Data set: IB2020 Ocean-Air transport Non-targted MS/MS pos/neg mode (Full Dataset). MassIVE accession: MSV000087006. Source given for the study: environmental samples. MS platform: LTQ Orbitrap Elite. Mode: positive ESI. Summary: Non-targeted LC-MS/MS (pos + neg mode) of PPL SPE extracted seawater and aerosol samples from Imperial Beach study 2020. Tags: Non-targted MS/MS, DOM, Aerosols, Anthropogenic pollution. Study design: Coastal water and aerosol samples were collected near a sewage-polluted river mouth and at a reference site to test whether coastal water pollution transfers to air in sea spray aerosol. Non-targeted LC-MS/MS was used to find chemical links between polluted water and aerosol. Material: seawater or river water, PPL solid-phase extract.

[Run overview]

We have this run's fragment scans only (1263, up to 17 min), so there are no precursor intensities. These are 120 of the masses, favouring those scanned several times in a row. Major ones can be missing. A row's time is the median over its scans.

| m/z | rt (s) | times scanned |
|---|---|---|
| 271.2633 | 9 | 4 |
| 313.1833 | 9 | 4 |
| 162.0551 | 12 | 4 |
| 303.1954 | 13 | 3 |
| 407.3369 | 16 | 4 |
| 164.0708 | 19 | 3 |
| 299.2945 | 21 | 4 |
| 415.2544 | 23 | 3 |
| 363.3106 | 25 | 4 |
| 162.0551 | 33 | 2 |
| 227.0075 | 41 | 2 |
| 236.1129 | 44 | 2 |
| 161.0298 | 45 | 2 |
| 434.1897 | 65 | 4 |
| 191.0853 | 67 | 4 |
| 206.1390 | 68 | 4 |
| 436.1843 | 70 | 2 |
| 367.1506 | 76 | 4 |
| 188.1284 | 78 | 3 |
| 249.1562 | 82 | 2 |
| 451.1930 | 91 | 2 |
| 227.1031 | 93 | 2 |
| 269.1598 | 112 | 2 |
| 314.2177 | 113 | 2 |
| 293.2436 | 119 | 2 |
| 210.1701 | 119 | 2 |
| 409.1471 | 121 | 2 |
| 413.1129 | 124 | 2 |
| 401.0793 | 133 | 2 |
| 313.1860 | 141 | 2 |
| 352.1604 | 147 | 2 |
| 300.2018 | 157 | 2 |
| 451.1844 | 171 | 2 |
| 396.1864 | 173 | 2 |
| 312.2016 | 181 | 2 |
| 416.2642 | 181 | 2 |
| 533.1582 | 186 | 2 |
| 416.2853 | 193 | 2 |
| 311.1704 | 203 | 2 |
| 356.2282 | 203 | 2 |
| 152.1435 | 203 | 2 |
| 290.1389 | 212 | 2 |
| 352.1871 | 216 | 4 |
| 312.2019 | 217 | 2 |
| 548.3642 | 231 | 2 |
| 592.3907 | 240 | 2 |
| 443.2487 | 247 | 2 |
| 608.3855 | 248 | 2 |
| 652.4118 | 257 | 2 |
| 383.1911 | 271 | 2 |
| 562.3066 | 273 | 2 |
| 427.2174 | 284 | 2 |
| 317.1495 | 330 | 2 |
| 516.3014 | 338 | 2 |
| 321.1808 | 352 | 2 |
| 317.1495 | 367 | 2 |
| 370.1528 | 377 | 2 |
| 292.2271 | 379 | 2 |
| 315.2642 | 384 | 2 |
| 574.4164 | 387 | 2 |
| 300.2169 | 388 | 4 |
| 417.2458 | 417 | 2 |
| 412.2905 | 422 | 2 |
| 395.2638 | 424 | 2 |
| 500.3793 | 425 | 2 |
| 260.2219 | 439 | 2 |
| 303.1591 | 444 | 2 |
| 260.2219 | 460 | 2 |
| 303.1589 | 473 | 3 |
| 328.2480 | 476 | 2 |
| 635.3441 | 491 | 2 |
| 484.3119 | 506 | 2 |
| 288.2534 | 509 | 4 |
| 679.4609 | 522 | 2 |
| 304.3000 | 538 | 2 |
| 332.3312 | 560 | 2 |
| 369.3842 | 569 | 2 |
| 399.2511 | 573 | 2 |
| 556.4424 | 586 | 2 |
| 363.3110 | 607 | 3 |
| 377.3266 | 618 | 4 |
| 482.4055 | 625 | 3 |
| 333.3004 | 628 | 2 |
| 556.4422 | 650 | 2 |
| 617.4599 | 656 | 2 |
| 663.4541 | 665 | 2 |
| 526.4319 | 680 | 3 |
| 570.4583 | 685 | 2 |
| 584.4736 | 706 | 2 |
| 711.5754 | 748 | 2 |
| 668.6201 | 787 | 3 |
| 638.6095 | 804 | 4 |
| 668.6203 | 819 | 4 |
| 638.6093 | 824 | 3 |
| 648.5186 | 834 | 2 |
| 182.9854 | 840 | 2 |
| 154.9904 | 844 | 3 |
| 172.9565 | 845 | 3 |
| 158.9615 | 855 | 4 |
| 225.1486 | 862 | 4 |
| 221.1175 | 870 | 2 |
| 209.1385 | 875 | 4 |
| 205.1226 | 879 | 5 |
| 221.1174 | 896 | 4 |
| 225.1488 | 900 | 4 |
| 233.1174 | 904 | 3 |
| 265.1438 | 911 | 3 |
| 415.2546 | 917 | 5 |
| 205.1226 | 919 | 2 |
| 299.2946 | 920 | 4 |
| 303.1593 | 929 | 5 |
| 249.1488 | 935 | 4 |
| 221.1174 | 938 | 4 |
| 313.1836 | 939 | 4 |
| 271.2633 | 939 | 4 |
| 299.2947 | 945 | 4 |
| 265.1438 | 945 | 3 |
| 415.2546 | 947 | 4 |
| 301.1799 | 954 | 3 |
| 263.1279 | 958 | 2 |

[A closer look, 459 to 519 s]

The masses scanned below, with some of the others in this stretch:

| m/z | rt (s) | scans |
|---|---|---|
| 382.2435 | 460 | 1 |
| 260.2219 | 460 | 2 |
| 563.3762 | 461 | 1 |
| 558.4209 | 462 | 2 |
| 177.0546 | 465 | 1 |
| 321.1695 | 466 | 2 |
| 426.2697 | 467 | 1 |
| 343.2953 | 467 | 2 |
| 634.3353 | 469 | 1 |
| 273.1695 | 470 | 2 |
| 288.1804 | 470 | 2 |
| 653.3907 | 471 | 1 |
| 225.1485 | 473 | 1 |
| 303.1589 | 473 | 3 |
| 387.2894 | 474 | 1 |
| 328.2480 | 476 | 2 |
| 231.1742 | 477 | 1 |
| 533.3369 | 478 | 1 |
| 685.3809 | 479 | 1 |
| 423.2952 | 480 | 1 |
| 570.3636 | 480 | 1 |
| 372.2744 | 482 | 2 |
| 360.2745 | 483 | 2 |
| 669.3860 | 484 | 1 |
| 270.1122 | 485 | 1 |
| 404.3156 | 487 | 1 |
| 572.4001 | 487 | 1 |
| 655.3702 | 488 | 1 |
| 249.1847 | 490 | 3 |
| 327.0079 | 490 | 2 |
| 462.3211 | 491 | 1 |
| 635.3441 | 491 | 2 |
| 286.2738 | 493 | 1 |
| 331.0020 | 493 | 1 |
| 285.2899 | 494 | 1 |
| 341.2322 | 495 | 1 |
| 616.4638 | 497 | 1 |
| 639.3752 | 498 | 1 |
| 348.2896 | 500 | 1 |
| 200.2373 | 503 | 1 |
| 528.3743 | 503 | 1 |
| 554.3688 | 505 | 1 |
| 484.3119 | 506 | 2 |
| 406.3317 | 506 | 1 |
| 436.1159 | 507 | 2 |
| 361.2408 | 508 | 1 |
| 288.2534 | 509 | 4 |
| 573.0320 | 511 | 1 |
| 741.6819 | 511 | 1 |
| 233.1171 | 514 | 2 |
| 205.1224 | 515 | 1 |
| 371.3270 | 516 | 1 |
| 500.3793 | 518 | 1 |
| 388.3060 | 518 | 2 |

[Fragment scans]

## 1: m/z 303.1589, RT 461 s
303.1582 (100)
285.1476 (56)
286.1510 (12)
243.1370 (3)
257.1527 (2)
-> C18H23O4+; most likely C18H22O4 as [M+H]+. No structure assigned.
Peak formulas, by exact mass: 303.1582: precursor; 285.1476: C18H21O3+ loss of H2O; 257.1527: C17H21O2+ loss of CH2O2; 243.1370: C16H19O2+ loss of C2H4O2

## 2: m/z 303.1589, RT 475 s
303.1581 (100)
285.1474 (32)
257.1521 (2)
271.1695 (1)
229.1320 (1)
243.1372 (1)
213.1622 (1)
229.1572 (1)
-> C18H23O4+; most likely C18H22O4 as [M+H]+. No structure assigned.
Structure candidates for C18H22O4 [M+H]+, most likely first: 5% CC1(C)CCCC2(C)c3cc(O)c(C(=O)O)cc3C(=O)CC12 (in silico); 5% Compound3 from S.guyanensis, CC1(C)C(=O)CCC2(C)c3cc(O)c(C(=O)O)cc3CCC12; 4% CC1=C2C=C3CCC4C(C)(C)OC(=O)C4(C)C3CC2OC1=O; 3% CC1=CC2c3c(cc(C)c(C(=O)O)c3O)OC(C)(C)C2CC1; 83% none of these
Peak formulas, by exact mass: 303.1581: precursor; 285.1474: C18H21O3+ loss of H2O; 257.1521: C17H21O2+ loss of CH2O2

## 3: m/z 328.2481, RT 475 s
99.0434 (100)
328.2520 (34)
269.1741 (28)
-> Ion formula C18H34NO4+; adduct and structure open.
Peak formulas, by exact mass: 269.1741: C15H25O4+ loss of C3H9N; 99.0434: C5H7O2+

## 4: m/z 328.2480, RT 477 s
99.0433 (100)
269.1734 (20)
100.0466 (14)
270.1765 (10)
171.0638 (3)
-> Ion formula C18H34NO4+; adduct and structure open.
Peak formulas, by exact mass: 269.1734: C15H25O4+ loss of C3H9N; 99.0433: C5H7O2+

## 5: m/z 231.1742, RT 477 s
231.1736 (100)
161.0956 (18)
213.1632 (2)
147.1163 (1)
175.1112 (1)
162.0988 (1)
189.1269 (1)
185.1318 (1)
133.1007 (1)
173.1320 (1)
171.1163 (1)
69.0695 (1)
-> Ion formula C16H23O+; adduct and structure open.
Peak formulas, by exact mass: 231.1736: precursor; 213.1632: C16H21+ loss of H2O; 189.1269: C13H17O+ loss of C3H6; 185.1318: C14H17+ loss of C2H6O; 175.1112: C12H15O+ loss of C4H8; 161.0956: C11H13O+ loss of C5H10; 147.1163: C11H15+ loss of C5H8O

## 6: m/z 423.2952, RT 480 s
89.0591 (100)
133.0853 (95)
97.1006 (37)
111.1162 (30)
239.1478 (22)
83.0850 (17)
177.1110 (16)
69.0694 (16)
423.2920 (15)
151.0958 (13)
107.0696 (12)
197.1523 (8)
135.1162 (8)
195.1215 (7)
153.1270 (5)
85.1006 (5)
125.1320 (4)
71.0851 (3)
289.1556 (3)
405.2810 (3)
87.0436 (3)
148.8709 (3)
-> C21H43O8+; most likely C21H42O8 as [M+H]+. No structure assigned.
Peak formulas, by exact mass: 423.2920: precursor; 239.1478: C10H23O6+ loss of C11H20O2; 197.1523: C12H21O2+; 195.1215: C8H19O5+; 177.1110: C8H17O4+; 153.1270: C10H17O+; 151.0958: C6H15O4+; 135.1162: C10H15+; 133.0853: C6H13O3+; 111.1162: C8H15+; 107.0696: C4H11O3+; 97.1006: C7H13+; 89.0591: C4H9O2+; 85.1006: C6H13+; 83.0850: C6H11+; 69.0694: C5H9+

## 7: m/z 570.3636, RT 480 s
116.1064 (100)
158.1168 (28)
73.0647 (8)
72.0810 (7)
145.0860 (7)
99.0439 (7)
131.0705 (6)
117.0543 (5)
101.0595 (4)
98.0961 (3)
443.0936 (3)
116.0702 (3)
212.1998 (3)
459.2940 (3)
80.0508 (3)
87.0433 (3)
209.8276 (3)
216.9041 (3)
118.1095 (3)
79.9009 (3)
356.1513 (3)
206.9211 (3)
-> Ion formula C30H52NO9+; adduct and structure open.
Peak formulas, by exact mass: 158.1168: C8H16NO2+; 145.0860: C7H13O3+; 131.0705: C6H11O3+; 117.0543: C5H9O3+; 116.1064: C6H14NO+; 99.0439: C5H7O2+; 73.0647: C4H9O+; 72.0810: C4H10N+

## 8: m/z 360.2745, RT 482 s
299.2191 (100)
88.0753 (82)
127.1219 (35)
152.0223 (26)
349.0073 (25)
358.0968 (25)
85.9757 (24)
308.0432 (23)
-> Tentative composition C19H38NO5+.
Peak formulas, by exact mass: 299.2191: C17H31O4+ loss of C2H7NO; 88.0753: C4H10NO+

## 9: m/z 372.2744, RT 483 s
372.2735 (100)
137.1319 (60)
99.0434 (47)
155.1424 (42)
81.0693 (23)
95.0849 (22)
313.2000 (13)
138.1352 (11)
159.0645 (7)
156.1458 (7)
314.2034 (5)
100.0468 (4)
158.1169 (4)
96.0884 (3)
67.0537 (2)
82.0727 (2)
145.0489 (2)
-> Ion formula C20H38NO5+; adduct and structure open.
Peak formulas, by exact mass: 372.2735: precursor; 313.2000: C17H29O5+ loss of C3H9N; 159.0645: C7H11O4+; 158.1169: C8H16NO2+; 155.1424: C10H19O+; 137.1319: C10H17+; 99.0434: C5H7O2+; 95.0849: C7H11+; 81.0693: C6H9+; 67.0537: C5H7+

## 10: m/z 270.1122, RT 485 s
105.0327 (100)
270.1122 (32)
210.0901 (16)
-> Ion formula C16H16NO3+; adduct and structure open.
Peak formulas, by exact mass: 270.1122: precursor; 210.0901: C14H12NO+ loss of C2H4O2; 105.0327: C7H5O+ loss of C9H11NO2

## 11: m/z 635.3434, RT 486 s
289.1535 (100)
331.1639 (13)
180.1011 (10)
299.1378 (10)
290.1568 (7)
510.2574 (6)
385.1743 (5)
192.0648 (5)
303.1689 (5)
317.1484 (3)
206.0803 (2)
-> C35H47N4O7+; most likely C35H46N4O7 as [M+H]+. No structure assigned. Class: Tetrapyrroles and derivatives.
Peak formulas, by exact mass: 510.2574: C28H36N3O6+ loss of C7H11NO; 385.1743: C21H25N2O5+; 331.1639: C18H23N2O4+; 303.1689: C17H23N2O3+; 299.1378: C17H19N2O3+; 289.1535: C16H21N2O3+; 192.0648: C10H10NO3+; 180.1011: C10H14NO2+

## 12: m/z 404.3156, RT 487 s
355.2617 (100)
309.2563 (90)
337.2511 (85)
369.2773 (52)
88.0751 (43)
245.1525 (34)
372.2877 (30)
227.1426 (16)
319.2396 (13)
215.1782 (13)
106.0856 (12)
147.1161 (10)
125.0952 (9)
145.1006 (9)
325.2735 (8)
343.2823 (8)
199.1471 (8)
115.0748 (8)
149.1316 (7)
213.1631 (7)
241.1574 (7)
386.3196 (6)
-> Tentatively COC(=O)CCC(C)C1CCC2C3CCC4CC(N)CCC4(C)C3CC(=O)C12C or a related isomer (C25H41NO3, [M+H]+).
Structure candidates, most likely first: 21% COC(=O)CCC(C)C1CCC2C3CCC4CC(N)CCC4(C)C3CC(=O)C12C as [M+H]+; 9% COC(=O)CCC(C)C1CCC2C3CCC4CCCCC4(C)C3=CC(=O)C12C as [M+NH4]+; 70% none of these
Peak formulas, by exact mass: 372.2877: C24H38NO2+ loss of CH4O; 369.2773: C25H37O2+ loss of H2O + NH3; 355.2617: C24H35O2+; 337.2511: C24H33O+; 325.2735: C20H37O3+ loss of C5H5N; 319.2396: C24H31+; 309.2563: C23H33+; 245.1525: C16H21O2+ loss of C9H21NO; 215.1782: C16H23+ loss of C9H19NO3; 213.1631: C16H21+ loss of C9H21NO3; 199.1471: C15H19+; 149.1316: C11H17+; 147.1161: C11H15+; 145.1006: C11H13+; 125.0952: C8H13O+; 115.0748: C6H11O2+; 106.0856: C4H12NO2+; 88.0751: C4H10NO+

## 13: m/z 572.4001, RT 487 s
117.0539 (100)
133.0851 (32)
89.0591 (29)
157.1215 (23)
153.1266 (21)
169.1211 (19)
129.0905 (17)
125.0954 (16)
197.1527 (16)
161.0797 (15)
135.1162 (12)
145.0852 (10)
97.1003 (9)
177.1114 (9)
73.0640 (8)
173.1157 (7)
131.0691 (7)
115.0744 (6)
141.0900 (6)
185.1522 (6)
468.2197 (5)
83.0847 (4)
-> Tentative composition C40H50N3+. Another ion of the same compound would help confirm this. Much of the strong signal is not assigned to this ion.

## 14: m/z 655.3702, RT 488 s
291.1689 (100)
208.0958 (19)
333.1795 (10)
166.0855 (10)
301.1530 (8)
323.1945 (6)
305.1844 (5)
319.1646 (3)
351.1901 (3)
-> Tentative composition C35H51N4O8+.
Peak formulas, by exact mass: 333.1795: C18H25N2O4+; 323.1945: C17H27N2O4+; 305.1844: C17H25N2O3+; 301.1530: C17H21N2O3+; 291.1689: C16H23N2O3+; 208.0958: C11H14NO3+; 166.0855: C9H12NO2+

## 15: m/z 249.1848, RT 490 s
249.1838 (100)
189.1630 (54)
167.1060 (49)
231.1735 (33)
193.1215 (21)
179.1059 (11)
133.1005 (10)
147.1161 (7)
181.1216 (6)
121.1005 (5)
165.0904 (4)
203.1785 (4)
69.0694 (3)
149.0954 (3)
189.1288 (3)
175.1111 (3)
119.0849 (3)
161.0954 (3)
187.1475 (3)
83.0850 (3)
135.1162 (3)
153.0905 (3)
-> C16H25O2+; most likely C16H24O2 as [M+H]+. No structure assigned.
Peak formulas, by exact mass: 249.1838: precursor; 231.1735: C16H23O+ loss of H2O; 203.1785: C15H23+ loss of CH2O2; 193.1215: C12H17O2+ loss of C4H8; 189.1630: C14H21+ loss of C2H4O2; 187.1475: C14H19+ loss of C2H6O2; 181.1216: C11H17O2+ loss of C5H8; 179.1059: C11H15O2+ loss of C5H10; 175.1111: C12H15O+ loss of C4H10O; 167.1060: C10H15O2+ loss of C6H10; 165.0904: C10H13O2+ loss of C6H12; 161.0954: C11H13O+ loss of C5H12O; 153.0905: C9H13O2+ loss of C7H12; 149.0954: C10H13O+ loss of C6H12O; 147.1161: C11H15+ loss of C5H10O2; 135.1162: C10H15+ loss of C6H10O2; 133.1005: C10H13+ loss of C6H12O2; 121.1005: C9H13+ loss of C7H12O2; 119.0849: C9H11+ loss of C7H14O2; 83.0850: C6H11+ loss of C10H14O2; 69.0694: C5H9+ loss of C11H16O2

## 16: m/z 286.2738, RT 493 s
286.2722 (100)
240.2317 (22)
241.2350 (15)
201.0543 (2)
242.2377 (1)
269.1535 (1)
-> Ion formula C17H36NO2+; adduct and structure open.
Structure candidates for C17H35NO2 [M+H]+, most likely first: 5% CCCCCCCCCCCNCCCCCC(=O)O; 4% 4-methyl-2-(undecylamino)pentanoic acid, CCCCCCCCCCCNC(CC(C)C)C(=O)O; 3% CCCCCCCCCCCCCNCCCC(=O)O; 88% none of these
Peak formulas, by exact mass: 286.2722: precursor; 240.2317: C15H30NO+ loss of C2H6O

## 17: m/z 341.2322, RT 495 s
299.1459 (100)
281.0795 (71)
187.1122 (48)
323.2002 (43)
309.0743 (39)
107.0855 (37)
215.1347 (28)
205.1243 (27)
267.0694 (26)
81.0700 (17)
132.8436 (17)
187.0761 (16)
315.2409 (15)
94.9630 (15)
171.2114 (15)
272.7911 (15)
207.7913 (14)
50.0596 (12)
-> Tentative composition C19H33O5+. This scan alone may not settle the call.

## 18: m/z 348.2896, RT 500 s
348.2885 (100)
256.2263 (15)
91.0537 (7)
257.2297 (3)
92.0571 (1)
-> C22H38NO2+; most likely C22H38NO2 as [M]+. No structure assigned. Class: Benzene and substituted derivatives.
Structure candidates for C22H38NO2 [M]+, most likely first: 16% C[N+](C)(CCCCCCCCCCCCC(=O)O)Cc1ccccc1 (in silico); 7% Benzyl-(1-methoxycarbonyl-undecyl)-dimethyl-ammonium, CCCCCCCCCCC(C(=O)OC)[N+](C)(C)Cc1ccccc1; 77% none of these
Peak formulas, by exact mass: 348.2885: precursor; 256.2263: C15H30NO2+ loss of C7H8; 91.0537: C7H7+

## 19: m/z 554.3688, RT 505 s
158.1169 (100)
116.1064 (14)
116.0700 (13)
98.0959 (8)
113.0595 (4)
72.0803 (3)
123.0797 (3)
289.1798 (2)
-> Ion formula C30H52NO8+; adduct and structure open. Class: Organooxygen compounds.
Peak formulas, by exact mass: 158.1169: C8H16NO2+; 116.1064: C6H14NO+; 116.0700: C5H10NO2+; 98.0959: C6H12N+

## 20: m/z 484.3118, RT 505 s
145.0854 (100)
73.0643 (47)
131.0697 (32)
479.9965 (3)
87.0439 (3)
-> C22H46NO10+; most likely C22H42O10 as [M+NH4]+. No structure assigned.
Peak formulas, by exact mass: 145.0854: C7H13O3+; 131.0697: C6H11O3+; 73.0643: C4H9O+

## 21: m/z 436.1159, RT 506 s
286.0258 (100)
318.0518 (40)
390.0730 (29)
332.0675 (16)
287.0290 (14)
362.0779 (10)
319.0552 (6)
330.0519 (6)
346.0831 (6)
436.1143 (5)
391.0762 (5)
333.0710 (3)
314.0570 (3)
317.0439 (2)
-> C21H23ClNO7+; most likely C21H22ClNO7 as [M+H]+. No structure assigned.
Structure candidates for C21H22ClNO7 [M+H]+, most likely first: 19% CCOC(=O)c1c(COCC(=O)OC)nc(C)c(C(=O)OC)c1-c1ccccc1Cl (in silico); 3% CCOC(=O)c1c(C)nc(COCC(=O)O)c(C(=O)OCC)c1-c1ccccc1Cl (in silico); 78% none of these
Peak formulas, by exact mass: 436.1143: precursor; 390.0730: C19H17ClNO6+ loss of C2H6O; 362.0779: C18H17ClNO5+ loss of C3H6O2; 346.0831: C18H17ClNO4+ loss of C3H6O3; 332.0675: C17H15ClNO4+ loss of C4H8O3; 330.0519: C17H13ClNO4+ loss of C4H10O3; 318.0518: C16H13ClNO4+ loss of C5H10O3; 286.0258: C15H9ClNO3+ loss of C6H14O4

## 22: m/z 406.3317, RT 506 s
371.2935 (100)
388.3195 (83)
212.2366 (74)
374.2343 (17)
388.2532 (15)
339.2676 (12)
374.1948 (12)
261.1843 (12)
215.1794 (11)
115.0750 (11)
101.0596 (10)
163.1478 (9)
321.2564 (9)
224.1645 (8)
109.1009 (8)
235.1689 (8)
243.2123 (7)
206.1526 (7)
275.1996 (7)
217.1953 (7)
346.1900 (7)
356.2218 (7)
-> C25H44NO3+; most likely C25H43NO3 as [M+H]+. No structure assigned. Class: Steroids and steroid derivatives.
Structure candidates for C25H43NO3 [M+H]+, most likely first: 8% COC(=O)CCC(C)C1CCC2C3C(O)CC4CC(N)CCC4(C)C3CCC12C; 8% COC(=O)CCC(C)C1CCC2C3CCC4CC(N)CCC4(C)C3CC(O)C12C (in silico); 3% CNC1CCC2(C)C(C1)CC(O)C1C2CCC2(C)C(C(C)CCC(=O)O)CCC12; 81% none of these
Peak formulas, by exact mass: 388.3195: C25H42NO2+ loss of H2O; 371.2935: C25H39O2+ loss of H2O + NH3; 339.2676: C24H35O+; 321.2564: C24H33+; 275.1996: C18H27O2+ loss of C7H17NO; 261.1843: C17H25O2+ loss of C8H19NO; 235.1689: C15H23O2+ loss of C10H21NO; 224.1645: C13H22NO2+ loss of C12H22O; 217.1953: C16H25+ loss of C9H19NO3; 215.1794: C16H23+ loss of C9H21NO3; 212.2366: C14H30N+ loss of C11H14O3; 206.1526: C13H20NO+; 163.1478: C12H19+; 115.0750: C6H11O2+; 109.1009: C8H13+; 101.0596: C5H9O2+

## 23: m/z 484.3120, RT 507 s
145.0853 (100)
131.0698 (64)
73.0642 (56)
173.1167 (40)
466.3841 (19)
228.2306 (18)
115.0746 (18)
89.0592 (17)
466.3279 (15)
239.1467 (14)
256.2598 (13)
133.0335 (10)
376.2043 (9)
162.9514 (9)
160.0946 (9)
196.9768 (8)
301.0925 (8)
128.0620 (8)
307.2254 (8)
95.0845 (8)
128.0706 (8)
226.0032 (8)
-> C22H46NO10+; most likely C22H42O10 as [M+NH4]+. No structure assigned. This scan alone may not settle the call.
Peak formulas, by exact mass: 307.2254: C19H31O3+; 228.2306: C14H30NO+; 173.1167: C9H17O3+; 145.0853: C7H13O3+; 131.0698: C6H11O3+; 115.0746: C6H11O2+; 95.0845: C7H11+; 89.0592: C4H9O2+; 73.0642: C4H9O+

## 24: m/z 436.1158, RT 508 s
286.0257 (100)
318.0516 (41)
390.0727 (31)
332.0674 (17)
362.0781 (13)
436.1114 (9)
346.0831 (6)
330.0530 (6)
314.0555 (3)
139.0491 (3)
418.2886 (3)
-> C21H23ClNO7+; most likely C21H22ClNO7 as [M+H]+. No structure assigned.
Structure candidates for C21H22ClNO7 [M+H]+, most likely first: 19% CCOC(=O)c1c(COCC(=O)OC)nc(C)c(C(=O)OC)c1-c1ccccc1Cl (in silico); 3% CCOC(=O)c1c(C)nc(COCC(=O)O)c(C(=O)OCC)c1-c1ccccc1Cl (in silico); 78% none of these
Peak formulas, by exact mass: 436.1114: precursor; 390.0727: C19H17ClNO6+ loss of C2H6O; 362.0781: C18H17ClNO5+ loss of C3H6O2; 346.0831: C18H17ClNO4+ loss of C3H6O3; 332.0674: C17H15ClNO4+ loss of C4H8O3; 330.0530: C17H13ClNO4+ loss of C4H10O3; 318.0516: C16H13ClNO4+ loss of C5H10O3; 286.0257: C15H9ClNO3+ loss of C6H14O4

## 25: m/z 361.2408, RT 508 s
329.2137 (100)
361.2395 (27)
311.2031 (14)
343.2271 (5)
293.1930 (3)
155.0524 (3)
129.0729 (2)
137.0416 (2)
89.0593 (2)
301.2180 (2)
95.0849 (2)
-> Tentative formulas, best first: C19H37O4S+ 0.62. If right, neutral C19H36O4S, [M+H]+. If C19H37O4S+: fragment formulas: 343.2271 C19H35O3S+, 329.2137 C18H33O3S+, 311.2031 C18H31O2S+. Mass differences fit CH4O to 329.2137.

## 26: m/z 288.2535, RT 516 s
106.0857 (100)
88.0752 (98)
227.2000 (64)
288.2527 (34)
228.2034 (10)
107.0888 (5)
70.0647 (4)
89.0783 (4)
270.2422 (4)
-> C16H33NO3, seen as [M+H]+. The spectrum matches Lauryl diethanolamide, C(CCC)CCCCCCCC(=O)N(CCO)CCO (MSI level 2). Chain isomers are possible.
Peak formulas, by exact mass: 288.2527: precursor; 270.2422: C16H32NO2+ loss of H2O; 227.2000: C14H27O2+ loss of C2H7NO; 106.0857: C4H12NO2+ loss of C12H22O; 88.0752: C4H10NO+; 70.0647: C4H8N+

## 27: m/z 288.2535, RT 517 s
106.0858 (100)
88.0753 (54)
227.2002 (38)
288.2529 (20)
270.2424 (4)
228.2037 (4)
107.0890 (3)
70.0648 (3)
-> [M+H]+, C16H33NO3, CCCCCCCCCCCC(=O)N(CCO)CCO, Lauryl diethanolamide [level 2] Chain isomers are possible. Compound class: Lipids and lipid-like molecules > Fatty Acyls.
Peak formulas, by exact mass: 288.2529: precursor; 270.2424: C16H32NO2+ loss of H2O; 227.2002: C14H27O2+ loss of C2H7NO; 106.0858: C4H12NO2+ loss of C12H22O; 88.0753: C4H10NO+; 70.0648: C4H8N+

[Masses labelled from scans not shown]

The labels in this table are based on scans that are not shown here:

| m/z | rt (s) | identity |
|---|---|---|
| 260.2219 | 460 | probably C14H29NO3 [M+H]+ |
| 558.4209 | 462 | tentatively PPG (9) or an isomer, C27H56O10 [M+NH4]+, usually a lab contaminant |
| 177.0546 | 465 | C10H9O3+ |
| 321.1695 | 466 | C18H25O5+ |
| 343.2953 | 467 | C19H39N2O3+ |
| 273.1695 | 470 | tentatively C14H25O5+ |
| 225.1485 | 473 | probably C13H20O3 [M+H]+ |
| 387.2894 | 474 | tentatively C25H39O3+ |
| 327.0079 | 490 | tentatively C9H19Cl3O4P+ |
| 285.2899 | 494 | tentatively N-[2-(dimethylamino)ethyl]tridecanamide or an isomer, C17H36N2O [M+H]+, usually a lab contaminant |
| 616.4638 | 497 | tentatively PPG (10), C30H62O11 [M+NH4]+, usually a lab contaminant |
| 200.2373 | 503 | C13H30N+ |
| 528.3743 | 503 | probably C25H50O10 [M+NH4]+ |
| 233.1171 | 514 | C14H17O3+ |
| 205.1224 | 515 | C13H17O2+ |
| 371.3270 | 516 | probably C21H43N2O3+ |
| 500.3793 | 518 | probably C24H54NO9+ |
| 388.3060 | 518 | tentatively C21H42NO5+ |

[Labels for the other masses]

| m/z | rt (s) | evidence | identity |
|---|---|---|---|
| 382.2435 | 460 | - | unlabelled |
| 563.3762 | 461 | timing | probably [M+Na]+ of the molecule that gives 558.4209 (tentatively PPG (9) or an isomer), usually a lab contaminant |
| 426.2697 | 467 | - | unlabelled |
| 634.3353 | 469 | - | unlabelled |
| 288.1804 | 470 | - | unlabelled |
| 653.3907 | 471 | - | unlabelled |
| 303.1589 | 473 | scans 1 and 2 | probably C18H22O4 [M+H]+ |
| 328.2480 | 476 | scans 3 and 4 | C18H34NO4+ |
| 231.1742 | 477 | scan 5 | C16H23O+ |
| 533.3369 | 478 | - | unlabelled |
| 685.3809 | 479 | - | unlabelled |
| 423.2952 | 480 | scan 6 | probably C21H42O8 [M+H]+ |
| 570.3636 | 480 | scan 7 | C30H52NO9+ |
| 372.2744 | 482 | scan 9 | C20H38NO5+ |
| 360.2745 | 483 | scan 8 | tentatively C19H38NO5+ |
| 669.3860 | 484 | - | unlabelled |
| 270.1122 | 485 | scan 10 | C16H16NO3+ |
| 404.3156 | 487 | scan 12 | tentatively COC(=O)CCC(C)C1CCC2C3CCC4CC(N)CCC4(C)C3CC(=O)C12C or an isomer, C25H41NO3 [M+H]+ |
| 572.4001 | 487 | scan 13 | tentatively C40H50N3+ (the spectrum may be mixed) |
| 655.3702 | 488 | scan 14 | tentatively C35H51N4O8+ |
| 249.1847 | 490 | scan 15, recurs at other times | probably C16H24O2 [M+H]+ (perhaps background, or a peak's tail) |
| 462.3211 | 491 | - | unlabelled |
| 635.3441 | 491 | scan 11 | probably C35H46N4O7 [M+H]+ |
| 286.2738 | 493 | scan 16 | C17H36NO2+ |
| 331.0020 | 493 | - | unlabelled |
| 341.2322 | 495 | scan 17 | tentatively C19H33O5+ |
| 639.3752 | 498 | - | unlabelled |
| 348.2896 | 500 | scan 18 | probably C22H38NO2 [M]+ |
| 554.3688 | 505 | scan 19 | C30H52NO8+ |
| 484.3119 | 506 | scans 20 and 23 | probably C22H42O10 [M+NH4]+ |
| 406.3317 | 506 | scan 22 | probably C25H43NO3 [M+H]+ |
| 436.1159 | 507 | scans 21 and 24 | probably C21H22ClNO7 [M+H]+ |
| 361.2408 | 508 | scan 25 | unlabelled |
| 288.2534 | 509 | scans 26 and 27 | putatively Lauryl diethanolamide or an isomer, C16H33NO3 [M+H]+, usually a lab contaminant |
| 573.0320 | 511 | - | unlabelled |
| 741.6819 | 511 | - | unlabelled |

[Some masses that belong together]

- At 462 s, 2 masses probably come from one molecule, tentatively PPG (9) or an isomer (C27H56O10), usually a lab contaminant: 558.4209 [M+NH4]+ and 563.3762 [M+Na]+.